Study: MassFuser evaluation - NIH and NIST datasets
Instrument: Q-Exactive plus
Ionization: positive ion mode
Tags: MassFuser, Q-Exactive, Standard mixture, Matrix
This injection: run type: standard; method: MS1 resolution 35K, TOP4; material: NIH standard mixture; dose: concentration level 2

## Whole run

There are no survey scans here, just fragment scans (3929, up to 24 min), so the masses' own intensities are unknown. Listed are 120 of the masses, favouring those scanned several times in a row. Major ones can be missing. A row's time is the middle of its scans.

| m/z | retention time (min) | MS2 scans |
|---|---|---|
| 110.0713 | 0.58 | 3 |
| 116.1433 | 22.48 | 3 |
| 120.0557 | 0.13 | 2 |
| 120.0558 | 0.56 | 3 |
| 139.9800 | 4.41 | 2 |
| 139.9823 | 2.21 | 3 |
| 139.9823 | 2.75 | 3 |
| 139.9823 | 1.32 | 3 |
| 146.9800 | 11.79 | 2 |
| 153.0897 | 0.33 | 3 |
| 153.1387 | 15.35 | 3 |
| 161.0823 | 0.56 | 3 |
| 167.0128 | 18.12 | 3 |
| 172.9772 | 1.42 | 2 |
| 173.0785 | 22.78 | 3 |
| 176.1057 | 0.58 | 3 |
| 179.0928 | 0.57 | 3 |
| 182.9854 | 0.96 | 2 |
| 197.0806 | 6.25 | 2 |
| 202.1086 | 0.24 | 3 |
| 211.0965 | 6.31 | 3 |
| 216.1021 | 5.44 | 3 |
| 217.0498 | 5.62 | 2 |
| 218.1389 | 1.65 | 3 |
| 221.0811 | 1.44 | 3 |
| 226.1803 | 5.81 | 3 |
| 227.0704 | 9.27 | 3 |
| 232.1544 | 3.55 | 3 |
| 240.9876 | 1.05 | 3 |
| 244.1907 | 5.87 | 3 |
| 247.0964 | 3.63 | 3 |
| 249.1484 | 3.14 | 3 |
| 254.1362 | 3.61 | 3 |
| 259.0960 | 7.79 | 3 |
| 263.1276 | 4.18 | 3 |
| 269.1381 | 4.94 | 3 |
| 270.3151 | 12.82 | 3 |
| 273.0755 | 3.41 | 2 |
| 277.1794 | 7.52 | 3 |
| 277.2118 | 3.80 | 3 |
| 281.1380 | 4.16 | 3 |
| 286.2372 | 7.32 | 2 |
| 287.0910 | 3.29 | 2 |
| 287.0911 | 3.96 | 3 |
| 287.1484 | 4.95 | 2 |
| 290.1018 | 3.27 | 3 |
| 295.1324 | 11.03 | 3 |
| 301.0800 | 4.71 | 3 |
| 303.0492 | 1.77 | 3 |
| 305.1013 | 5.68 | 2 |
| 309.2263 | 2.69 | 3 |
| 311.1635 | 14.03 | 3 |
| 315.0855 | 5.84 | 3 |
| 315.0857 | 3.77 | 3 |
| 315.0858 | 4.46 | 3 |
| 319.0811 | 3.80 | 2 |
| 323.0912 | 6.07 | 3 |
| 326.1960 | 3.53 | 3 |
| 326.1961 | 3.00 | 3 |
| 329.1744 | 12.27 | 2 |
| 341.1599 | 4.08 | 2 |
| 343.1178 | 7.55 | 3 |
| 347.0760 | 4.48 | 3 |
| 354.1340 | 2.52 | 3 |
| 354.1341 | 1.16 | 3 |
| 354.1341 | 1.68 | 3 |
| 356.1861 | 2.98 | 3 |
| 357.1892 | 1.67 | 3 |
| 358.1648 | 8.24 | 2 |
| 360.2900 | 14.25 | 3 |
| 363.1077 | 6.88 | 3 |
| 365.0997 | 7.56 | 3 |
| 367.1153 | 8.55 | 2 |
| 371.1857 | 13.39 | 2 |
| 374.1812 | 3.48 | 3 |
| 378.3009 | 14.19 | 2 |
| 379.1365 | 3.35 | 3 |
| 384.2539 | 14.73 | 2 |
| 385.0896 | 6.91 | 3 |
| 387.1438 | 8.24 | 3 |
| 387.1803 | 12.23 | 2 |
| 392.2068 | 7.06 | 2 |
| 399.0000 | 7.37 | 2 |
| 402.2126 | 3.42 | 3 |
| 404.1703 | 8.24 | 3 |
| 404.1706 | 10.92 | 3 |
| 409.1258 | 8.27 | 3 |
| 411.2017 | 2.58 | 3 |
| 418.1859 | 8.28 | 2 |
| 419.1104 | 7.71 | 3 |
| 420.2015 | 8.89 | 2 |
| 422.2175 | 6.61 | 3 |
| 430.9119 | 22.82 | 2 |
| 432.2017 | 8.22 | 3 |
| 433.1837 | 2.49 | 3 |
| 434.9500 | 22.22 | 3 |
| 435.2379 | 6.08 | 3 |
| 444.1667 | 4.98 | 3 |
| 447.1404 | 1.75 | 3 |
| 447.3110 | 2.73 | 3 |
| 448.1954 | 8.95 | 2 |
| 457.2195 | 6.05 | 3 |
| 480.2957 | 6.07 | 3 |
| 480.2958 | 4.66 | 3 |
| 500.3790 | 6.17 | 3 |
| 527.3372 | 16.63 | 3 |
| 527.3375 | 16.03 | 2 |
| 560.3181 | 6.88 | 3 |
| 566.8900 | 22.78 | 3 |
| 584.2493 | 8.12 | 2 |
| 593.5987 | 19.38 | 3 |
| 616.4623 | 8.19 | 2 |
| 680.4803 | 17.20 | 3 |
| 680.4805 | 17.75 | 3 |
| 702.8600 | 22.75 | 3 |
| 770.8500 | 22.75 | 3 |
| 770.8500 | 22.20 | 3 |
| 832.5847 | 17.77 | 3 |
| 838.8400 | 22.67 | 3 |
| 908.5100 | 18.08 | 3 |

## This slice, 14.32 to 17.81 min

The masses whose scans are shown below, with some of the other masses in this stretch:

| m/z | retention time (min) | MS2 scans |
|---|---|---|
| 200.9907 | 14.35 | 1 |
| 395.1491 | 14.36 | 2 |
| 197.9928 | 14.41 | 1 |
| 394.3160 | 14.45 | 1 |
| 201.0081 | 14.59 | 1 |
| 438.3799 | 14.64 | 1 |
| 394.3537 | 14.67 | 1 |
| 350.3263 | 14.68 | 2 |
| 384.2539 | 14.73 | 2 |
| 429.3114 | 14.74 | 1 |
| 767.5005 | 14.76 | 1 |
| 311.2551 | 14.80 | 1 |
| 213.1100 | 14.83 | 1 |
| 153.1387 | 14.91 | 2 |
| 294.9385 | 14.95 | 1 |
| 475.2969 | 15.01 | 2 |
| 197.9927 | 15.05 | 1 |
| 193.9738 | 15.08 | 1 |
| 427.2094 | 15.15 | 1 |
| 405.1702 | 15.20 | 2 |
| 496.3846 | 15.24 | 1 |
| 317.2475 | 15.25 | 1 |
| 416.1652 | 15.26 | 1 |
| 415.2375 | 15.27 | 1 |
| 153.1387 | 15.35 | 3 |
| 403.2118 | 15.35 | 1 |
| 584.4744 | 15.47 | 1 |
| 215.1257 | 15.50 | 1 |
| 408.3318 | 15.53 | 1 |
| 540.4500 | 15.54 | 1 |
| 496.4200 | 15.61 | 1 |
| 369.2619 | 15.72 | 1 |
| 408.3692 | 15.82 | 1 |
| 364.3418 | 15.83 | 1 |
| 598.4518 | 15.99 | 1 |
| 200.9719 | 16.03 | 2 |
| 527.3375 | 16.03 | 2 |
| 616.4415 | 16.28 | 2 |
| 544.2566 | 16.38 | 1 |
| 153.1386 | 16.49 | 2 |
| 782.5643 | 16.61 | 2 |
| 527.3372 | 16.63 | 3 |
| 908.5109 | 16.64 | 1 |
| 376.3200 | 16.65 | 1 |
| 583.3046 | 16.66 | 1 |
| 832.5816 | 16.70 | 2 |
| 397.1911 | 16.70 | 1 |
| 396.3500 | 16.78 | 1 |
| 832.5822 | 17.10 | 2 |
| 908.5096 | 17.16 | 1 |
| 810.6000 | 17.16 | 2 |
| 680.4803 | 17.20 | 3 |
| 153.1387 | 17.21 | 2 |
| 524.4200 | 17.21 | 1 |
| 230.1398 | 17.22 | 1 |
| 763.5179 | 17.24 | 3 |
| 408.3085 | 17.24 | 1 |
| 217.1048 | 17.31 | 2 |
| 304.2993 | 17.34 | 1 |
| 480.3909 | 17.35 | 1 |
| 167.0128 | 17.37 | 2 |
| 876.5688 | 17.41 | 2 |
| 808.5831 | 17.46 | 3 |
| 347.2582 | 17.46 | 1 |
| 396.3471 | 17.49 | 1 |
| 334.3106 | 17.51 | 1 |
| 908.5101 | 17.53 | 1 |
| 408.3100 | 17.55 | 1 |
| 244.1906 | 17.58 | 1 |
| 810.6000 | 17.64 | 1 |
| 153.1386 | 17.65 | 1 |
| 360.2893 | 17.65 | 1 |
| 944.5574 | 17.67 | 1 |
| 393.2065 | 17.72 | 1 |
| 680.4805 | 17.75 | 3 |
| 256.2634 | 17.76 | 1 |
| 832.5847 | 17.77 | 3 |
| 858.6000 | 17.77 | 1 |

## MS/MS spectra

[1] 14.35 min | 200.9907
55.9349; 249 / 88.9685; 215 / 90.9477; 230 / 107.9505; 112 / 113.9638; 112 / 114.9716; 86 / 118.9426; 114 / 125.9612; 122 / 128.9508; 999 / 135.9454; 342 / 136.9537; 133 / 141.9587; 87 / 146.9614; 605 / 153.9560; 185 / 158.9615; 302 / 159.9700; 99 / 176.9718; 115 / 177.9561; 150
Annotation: Likely inorganic or metal-containing ion.

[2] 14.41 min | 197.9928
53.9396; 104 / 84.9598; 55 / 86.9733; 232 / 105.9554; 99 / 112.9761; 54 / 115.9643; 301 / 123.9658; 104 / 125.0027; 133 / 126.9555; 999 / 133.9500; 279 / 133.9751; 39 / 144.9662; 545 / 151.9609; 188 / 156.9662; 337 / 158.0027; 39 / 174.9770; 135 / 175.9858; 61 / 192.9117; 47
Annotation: Likely inorganic or metal-containing ion.

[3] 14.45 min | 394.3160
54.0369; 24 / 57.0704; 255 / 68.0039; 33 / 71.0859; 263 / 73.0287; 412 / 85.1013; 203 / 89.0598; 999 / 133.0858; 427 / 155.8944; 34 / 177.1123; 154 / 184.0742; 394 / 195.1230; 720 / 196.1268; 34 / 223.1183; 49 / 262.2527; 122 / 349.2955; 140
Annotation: Losses from the precursor: CH3NO to 349.2955. Tentative formulas, best first: C20H44NO6+ 0.87. If right, neutral C20H40O6, [M+NH4]+. Under C20H44NO6+: assigned ions: 349.2955 C19H41O5+, 262.2527 C18H32N+, 223.1183 C9H19O6+, 195.1230 C8H19O5+, 177.1123 C8H17O4+, 133.0858 C6H13O3+, 89.0598 C4H9O2+, 85.1013 C6H13+, 73.0287 C3H5O2+, 71.0859 C5H11+, 57.0704 C4H9+.

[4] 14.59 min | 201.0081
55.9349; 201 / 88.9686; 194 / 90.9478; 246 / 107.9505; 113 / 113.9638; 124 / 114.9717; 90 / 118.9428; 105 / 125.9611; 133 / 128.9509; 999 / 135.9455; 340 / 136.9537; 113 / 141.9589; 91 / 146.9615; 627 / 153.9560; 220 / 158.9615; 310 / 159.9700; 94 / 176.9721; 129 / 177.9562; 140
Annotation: Likely inorganic or metal-containing ion.

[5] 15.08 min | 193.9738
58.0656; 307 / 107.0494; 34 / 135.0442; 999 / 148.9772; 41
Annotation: Likely inorganic or metal-containing ion. A better scan would help confirm this.

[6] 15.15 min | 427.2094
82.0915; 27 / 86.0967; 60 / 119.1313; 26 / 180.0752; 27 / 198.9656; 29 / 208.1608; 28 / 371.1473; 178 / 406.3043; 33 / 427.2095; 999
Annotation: Losses from the precursor: C4H8 to 371.1473. Low-mass fragments fit 86.0967 C5H12N+. Commonly read as 86.0967 (leucine or isoleucine immonium), though other structures fit.

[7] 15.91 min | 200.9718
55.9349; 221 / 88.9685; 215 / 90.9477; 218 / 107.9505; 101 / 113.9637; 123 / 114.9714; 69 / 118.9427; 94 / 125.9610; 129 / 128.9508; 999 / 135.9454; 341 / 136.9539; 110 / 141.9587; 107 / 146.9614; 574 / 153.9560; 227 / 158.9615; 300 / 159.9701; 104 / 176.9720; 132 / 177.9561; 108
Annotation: Likely inorganic or metal-containing ion. A better scan would help confirm this.

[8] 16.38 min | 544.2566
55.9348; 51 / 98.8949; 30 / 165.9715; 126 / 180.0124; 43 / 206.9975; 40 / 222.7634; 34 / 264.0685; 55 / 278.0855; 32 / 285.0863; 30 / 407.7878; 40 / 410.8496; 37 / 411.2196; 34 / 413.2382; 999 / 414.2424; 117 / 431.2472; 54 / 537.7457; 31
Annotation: Tentative formulas, best first: C24H45NNaO7P2+ 0.12.

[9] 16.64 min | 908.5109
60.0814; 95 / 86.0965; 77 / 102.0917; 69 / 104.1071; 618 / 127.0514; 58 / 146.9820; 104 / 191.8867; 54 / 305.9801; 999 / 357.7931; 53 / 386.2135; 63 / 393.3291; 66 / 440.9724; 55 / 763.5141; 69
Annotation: Low-mass fragments fit 104.1071 C5H14NO+, 102.0917 C5H12NO+, 86.0965 C5H12N+, 60.0814 C3H10N+. Commonly read as 104.1071 (choline), though other structures fit.

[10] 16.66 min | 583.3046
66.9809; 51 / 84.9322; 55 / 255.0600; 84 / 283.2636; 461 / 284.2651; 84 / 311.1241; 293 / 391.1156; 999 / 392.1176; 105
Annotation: Ion C35H44NaO6+, likely [M+Na]+ of C35H44O6; structure open.
Peaks: 283.2636 C18H35O2+ | 391.1156 C21H20NaO6+

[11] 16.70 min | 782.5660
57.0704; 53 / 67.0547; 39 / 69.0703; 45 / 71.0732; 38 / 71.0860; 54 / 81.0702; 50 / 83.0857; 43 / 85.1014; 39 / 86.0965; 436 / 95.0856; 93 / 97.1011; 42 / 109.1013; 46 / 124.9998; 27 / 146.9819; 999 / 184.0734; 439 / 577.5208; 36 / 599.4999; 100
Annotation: Ion C42H82NNaO8P+, likely [M+Na]+ of C42H82NO8P; structure open.
Peaks: 57.0704 C4H9+ | 69.0703 C5H9+ | 71.0860 C5H11+ | 81.0702 C6H9+ | 83.0857 C6H11+ | 86.0965 C5H12N+ | 95.0856 C7H11+ | 97.1011 C7H13+ | 109.1013 C8H13+ | 146.9819 C2H5NaO4P+ | 599.4999 C37H68NaO4+

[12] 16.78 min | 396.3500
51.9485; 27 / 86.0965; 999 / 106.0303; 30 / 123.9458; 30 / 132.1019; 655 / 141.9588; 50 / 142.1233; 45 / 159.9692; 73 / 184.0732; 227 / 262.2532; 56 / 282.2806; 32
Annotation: Low-mass fragments fit 132.1019 C6H14NO2+, 86.0965 C5H12N+.

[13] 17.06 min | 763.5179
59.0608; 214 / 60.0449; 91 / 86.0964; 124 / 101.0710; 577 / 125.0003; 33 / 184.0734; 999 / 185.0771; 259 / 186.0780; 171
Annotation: Low-mass fragments fit 101.0710 C4H9N2O+, 86.0964 C5H12N+, 60.0449 C2H6NO+, 59.0608 C2H7N2+.

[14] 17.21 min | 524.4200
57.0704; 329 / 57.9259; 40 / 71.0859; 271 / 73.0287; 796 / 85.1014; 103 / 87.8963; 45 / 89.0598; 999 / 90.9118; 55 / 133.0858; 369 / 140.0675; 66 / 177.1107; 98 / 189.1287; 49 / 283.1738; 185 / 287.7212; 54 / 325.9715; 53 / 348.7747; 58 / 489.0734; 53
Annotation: Low-mass fragments fit 133.0858 C6H13O3+, 89.0598 C4H9O2+, 85.1014 C6H13+, 73.0287 C3H5O2+, 71.0859 C5H11+, 57.0704 C4H9+. Commonly read as 133.0858 (polyethylene glycol unit), 89.0598 (polyethylene glycol unit), though other structures fit.

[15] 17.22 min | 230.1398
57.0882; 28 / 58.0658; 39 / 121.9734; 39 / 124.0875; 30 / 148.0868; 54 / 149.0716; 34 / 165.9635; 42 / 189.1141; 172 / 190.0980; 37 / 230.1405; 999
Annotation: Ion formula C12H16N5+; adduct and structure open.
Peaks: 58.0658 C3H8N+ | 124.0875 C6H10N3+ | 148.0868 C8H10N3+ loss of C4H6N2 | 189.1141 C10H13N4+ loss of C2H3N | 230.1405 precursor

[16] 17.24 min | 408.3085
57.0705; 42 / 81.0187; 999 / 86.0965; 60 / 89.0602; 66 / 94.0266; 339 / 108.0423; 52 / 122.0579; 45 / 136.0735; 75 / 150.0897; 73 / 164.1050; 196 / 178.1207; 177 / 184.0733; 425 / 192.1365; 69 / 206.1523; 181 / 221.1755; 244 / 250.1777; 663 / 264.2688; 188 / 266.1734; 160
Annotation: Low-mass fragments fit 89.0602 C4H9O2+, 86.0965 C5H12N+.

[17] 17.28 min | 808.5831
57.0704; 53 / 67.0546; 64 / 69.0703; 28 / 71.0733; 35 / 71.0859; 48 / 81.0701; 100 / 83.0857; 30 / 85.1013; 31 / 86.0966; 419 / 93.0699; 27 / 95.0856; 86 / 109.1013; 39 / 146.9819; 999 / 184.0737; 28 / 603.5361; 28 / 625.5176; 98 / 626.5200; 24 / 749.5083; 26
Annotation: Ion C44H84NNaO8P+, likely [M+Na]+ of C44H84NO8P; structure open. Likely class: Glycerophospholipids.
Peaks: 57.0704 C4H9+ | 67.0546 C5H7+ | 71.0859 C5H11+ | 81.0701 C6H9+ | 86.0966 C5H12N+ | 95.0856 C7H11+ | 146.9819 C2H5NaO4P+

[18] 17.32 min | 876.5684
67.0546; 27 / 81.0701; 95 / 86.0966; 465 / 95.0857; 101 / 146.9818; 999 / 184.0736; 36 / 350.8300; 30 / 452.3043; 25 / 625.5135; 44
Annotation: Low-mass fragments fit 95.0857 C7H11+, 86.0966 C5H12N+, 81.0701 C6H9+.

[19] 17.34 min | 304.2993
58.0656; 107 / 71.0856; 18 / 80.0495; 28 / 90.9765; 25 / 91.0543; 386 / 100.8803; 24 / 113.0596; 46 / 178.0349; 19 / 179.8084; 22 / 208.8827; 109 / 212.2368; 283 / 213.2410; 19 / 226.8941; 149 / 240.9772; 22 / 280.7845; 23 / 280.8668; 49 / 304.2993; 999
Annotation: [M]+ of C21H38N; a weak lead is Benzododecinium, CCCCCCCCCCCC[N+](C)(C)Cc1ccccc1 or something close to it. Likely class: Benzene and substituted derivatives.
Peaks: 58.0656 C3H8N+ | 71.0856 C5H11+ | 80.0495 C5H6N+ | 91.0543 C7H7+ | 212.2368 C14H30N+ loss of C7H8 | 304.2993 precursor

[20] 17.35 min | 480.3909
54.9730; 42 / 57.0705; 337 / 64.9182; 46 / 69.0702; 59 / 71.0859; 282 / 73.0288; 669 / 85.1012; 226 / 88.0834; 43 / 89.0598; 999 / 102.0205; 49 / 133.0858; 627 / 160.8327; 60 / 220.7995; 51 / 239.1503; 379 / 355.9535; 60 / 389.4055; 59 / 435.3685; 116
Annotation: Ion C25H54NO7+, likely [M+NH4]+ of C25H50O7; structure open. Likely class: Carboxylic acids and derivatives.
Structure candidates for C25H50O7 [M+NH4]+, most likely first: CCCCCCCCCCCCCCOCCOCCOCCOCCOCCOC=O (in silico), p=0.11 | CCCCCCCCCCCCCOCCOCCOCCOCCOCCOC(C)=O, p=0.05 | something else, p=0.84
Peaks: 57.0705 C4H9+ | 69.0702 C5H9+ | 71.0859 C5H11+ | 73.0288 C3H5O2+ | 85.1012 C6H13+ | 435.3685 C24H51O6+ loss of CH3NO

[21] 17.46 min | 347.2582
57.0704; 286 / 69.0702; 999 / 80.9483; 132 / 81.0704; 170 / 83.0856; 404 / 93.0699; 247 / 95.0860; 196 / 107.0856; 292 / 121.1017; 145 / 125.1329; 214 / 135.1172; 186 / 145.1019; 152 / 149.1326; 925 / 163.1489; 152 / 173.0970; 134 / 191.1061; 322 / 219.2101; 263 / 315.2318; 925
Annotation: Ion formula C22H35O3+; adduct and structure open.
Peaks: 57.0704 C4H9+ | 69.0702 C5H9+ | 81.0704 C6H9+ | 83.0856 C6H11+ | 93.0699 C7H9+ | 95.0860 C7H11+ | 107.0856 C8H11+ | 121.1017 C9H13+ | 125.1329 C9H17+ | 135.1172 C10H15+ | 145.1019 C11H13+ | 149.1326 C11H17+ | 163.1489 C12H19+ | 173.0970 C12H13O+ | 191.1061 C12H15O2+ | 219.2101 C16H27+ | 315.2318 C21H31O2+ loss of CH4O

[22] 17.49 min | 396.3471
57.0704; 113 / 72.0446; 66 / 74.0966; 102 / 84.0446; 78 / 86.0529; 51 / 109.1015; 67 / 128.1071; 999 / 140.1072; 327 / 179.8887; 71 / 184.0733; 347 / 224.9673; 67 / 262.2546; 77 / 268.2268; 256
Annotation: Low-mass fragments fit 140.1072 C8H14NO+, 128.1071 C7H14NO+, 109.1015 C8H13+, 84.0446 C4H6NO+, 74.0966 C4H12N+, 72.0446 C3H6NO+, 57.0704 C4H9+.

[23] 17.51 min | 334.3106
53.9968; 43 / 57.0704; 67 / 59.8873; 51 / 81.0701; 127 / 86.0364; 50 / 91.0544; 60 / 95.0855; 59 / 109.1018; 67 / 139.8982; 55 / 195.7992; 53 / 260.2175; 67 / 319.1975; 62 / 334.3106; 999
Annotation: Ion formula C22H40NO+; adduct and structure open.
Peaks: 53.9968 C2NO+ | 57.0704 C4H9+ | 81.0701 C6H9+ | 91.0544 C7H7+ | 95.0855 C7H11+ | 109.1018 C8H13+ | 334.3106 precursor

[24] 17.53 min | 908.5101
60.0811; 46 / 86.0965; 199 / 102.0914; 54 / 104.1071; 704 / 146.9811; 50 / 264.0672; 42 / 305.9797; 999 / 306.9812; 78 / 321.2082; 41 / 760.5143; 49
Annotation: Low-mass fragments fit 104.1071 C5H14NO+, 102.0914 C5H12NO+, 86.0965 C5H12N+. Commonly read as 104.1071 (choline), 86.0965 (leucine or isoleucine immonium), though other structures fit.

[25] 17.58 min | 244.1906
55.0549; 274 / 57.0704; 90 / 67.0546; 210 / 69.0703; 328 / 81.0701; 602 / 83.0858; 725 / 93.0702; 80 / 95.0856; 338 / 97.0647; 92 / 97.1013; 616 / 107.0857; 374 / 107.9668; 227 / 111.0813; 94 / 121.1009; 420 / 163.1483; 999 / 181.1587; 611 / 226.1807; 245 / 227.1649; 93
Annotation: Ion formula C13H26NO3+; adduct and structure open.
Peaks: 55.0549 C4H7+ | 57.0704 C4H9+ | 67.0546 C5H7+ | 69.0703 C5H9+ | 81.0701 C6H9+ | 83.0858 C6H11+ | 93.0702 C7H9+ | 95.0856 C7H11+ | 97.0647 C6H9O+ | 97.1013 C7H13+ | 107.0857 C8H11+ | 111.0813 C7H11O+ | 121.1009 C9H13+ | 163.1483 C12H19+ | 181.1587 C12H21O+ loss of CH5NO2 | 226.1807 C13H24NO2+ loss of H2O | 227.1649 C13H23O3+ loss of NH3

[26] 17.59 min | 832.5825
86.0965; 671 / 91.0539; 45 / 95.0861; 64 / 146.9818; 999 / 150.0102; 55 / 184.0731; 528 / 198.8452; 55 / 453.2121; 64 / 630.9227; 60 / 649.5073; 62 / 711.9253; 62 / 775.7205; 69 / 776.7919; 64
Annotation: Likely the lipid PC 38:4 (C46H84NO8P, [M+Na]+). Another ion of the same compound would help confirm this.
Peaks: 86.0965 C5H12N+ | 91.0539 C7H7+ | 95.0861 C7H11+ | 146.9818 C2H5NaO4P+

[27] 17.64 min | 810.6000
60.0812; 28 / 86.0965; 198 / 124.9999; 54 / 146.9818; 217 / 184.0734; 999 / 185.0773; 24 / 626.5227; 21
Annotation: Ion C46H85NO8P+, likely [M+H]+ of C46H84NO8P; structure open.
Peaks: 86.0965 C5H12N+ | 124.9999 C2H6O4P+ | 184.0734 C5H15NO4P+

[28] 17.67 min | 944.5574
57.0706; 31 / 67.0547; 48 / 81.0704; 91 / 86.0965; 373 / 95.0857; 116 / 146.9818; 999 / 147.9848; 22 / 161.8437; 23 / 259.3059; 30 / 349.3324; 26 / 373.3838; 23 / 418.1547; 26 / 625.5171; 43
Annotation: Low-mass fragments fit 95.0857 C7H11+, 86.0965 C5H12N+, 81.0704 C6H9+. Commonly read as 86.0965 (leucine or isoleucine immonium), though other structures fit.

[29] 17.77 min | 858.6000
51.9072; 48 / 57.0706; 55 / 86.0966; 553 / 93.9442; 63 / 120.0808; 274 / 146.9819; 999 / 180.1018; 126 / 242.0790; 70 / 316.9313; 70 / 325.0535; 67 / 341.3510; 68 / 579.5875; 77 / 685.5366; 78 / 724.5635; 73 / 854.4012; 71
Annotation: Low-mass fragments fit 120.0808 C8H10N+, 86.0966 C5H12N+, 57.0706 C4H9+. Commonly read as 120.0808 (phenylalanine immonium), 86.0966 (leucine or isoleucine immonium), though other structures fit.

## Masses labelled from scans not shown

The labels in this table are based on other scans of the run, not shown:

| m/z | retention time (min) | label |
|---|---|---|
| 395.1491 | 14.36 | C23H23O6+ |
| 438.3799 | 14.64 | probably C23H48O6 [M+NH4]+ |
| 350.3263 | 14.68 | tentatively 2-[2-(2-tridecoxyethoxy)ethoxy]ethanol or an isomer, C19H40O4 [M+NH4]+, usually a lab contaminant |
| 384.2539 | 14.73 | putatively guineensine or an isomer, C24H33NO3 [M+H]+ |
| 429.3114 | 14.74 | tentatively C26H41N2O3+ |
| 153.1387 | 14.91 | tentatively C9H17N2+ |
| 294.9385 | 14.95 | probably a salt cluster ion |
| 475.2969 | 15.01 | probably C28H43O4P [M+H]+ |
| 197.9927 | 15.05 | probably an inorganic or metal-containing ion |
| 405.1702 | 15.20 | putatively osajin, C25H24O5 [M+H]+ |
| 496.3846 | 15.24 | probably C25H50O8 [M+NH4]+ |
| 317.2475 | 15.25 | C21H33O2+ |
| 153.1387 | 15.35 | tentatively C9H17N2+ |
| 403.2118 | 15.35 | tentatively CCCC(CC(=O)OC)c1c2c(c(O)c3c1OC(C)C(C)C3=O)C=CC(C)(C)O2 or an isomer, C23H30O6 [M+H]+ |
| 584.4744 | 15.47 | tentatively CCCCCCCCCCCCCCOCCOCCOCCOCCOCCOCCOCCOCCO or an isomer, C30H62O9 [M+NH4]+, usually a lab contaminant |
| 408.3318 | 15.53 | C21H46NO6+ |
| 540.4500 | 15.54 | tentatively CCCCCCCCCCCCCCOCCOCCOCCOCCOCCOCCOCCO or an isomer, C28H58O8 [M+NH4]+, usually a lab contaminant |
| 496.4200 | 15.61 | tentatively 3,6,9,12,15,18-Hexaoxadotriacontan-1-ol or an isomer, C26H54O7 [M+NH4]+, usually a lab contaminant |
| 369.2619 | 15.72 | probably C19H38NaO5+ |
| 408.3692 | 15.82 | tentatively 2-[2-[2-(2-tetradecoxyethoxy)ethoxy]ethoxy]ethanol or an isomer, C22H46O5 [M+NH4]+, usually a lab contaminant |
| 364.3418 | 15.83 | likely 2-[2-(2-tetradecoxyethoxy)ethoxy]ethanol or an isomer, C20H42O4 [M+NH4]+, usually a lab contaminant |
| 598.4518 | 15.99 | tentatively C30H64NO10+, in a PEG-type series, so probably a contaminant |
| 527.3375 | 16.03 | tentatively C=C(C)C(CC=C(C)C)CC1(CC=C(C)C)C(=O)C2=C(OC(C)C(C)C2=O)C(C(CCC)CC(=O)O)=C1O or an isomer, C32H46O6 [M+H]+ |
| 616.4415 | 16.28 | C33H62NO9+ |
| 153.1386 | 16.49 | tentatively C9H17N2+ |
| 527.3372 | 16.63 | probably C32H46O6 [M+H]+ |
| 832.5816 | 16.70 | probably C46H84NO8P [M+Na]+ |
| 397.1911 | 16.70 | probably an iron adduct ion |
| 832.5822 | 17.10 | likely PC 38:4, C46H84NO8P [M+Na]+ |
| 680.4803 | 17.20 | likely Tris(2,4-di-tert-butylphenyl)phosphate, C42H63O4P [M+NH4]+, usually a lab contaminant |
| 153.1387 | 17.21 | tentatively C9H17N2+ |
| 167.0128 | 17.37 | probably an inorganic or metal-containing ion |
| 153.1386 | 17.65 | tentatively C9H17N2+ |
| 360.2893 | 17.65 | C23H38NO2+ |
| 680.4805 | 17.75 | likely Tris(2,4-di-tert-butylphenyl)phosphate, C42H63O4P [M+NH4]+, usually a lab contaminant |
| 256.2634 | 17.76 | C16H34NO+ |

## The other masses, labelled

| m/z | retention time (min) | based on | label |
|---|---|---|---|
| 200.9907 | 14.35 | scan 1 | probably an inorganic or metal-containing ion |
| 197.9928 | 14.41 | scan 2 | probably an inorganic or metal-containing ion |
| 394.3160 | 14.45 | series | probably an ethoxylated polymer, one of a series with steps of C2H4O |
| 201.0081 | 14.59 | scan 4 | probably an inorganic or metal-containing ion |
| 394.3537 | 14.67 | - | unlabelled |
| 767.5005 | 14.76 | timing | probably [2M+H]+ of the molecule that gives 384.2539 (putatively guineensine or an isomer) |
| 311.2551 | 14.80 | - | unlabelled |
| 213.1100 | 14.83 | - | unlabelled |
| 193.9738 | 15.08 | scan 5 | probably an inorganic or metal-containing ion |
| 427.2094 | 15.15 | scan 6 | unlabelled |
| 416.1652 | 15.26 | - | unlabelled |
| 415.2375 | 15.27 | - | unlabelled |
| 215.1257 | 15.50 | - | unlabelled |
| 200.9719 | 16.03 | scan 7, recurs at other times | probably an inorganic or metal-containing ion (perhaps background, or a peak's tail) |
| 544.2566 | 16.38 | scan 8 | unlabelled |
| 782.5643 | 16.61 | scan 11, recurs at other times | probably C42H82NO8P [M+Na]+ (perhaps background, or a peak's tail) |
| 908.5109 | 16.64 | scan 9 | unlabelled |
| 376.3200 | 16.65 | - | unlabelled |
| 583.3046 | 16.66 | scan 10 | probably C35H44O6 [M+Na]+ |
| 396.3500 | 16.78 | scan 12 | unlabelled |
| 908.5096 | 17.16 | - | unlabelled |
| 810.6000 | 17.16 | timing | probably [M+H]+ of the molecule that gives 832.5822 (likely PC 38:4) |
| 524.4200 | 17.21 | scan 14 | unlabelled |
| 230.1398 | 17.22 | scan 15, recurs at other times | C12H16N5+ (perhaps background, or a peak's tail) |
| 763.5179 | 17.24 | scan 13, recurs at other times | unlabelled (perhaps background, or a peak's tail) |
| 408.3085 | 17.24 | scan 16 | unlabelled |
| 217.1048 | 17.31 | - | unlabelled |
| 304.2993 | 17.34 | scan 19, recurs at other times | tentatively Benzododecinium or an isomer, C21H38N [M]+, usually a lab contaminant (perhaps background, or a peak's tail) |
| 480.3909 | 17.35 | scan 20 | probably C25H50O7 [M+NH4]+ |
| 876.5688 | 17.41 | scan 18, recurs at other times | unlabelled (perhaps background, or a peak's tail) |
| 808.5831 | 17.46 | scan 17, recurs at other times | probably C44H84NO8P [M+Na]+ (perhaps background, or a peak's tail) |
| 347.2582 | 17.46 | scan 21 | C22H35O3+ |
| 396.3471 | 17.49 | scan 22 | unlabelled |
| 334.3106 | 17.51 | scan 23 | C22H40NO+ |
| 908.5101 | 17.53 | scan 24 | unlabelled |
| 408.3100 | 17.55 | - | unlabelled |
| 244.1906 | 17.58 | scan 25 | C13H26NO3+ |
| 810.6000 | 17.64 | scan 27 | probably C46H84NO8P [M+H]+ |
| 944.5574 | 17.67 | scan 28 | unlabelled |
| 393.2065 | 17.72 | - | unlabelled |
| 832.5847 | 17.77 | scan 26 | likely PC 38:4, C46H84NO8P [M+Na]+ |
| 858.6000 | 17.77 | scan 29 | unlabelled |

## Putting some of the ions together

- At 14.73 min, 2 masses probably come from one molecule, putatively guineensine or an isomer (C24H33NO3): 384.2539 [M+H]+ and 767.5005 [2M+H]+.
- At 17.10 min, 2 masses probably come from one molecule, likely PC 38:4 (C46H84NO8P): 832.5822 [M+Na]+ and 810.6000 [M+H]+.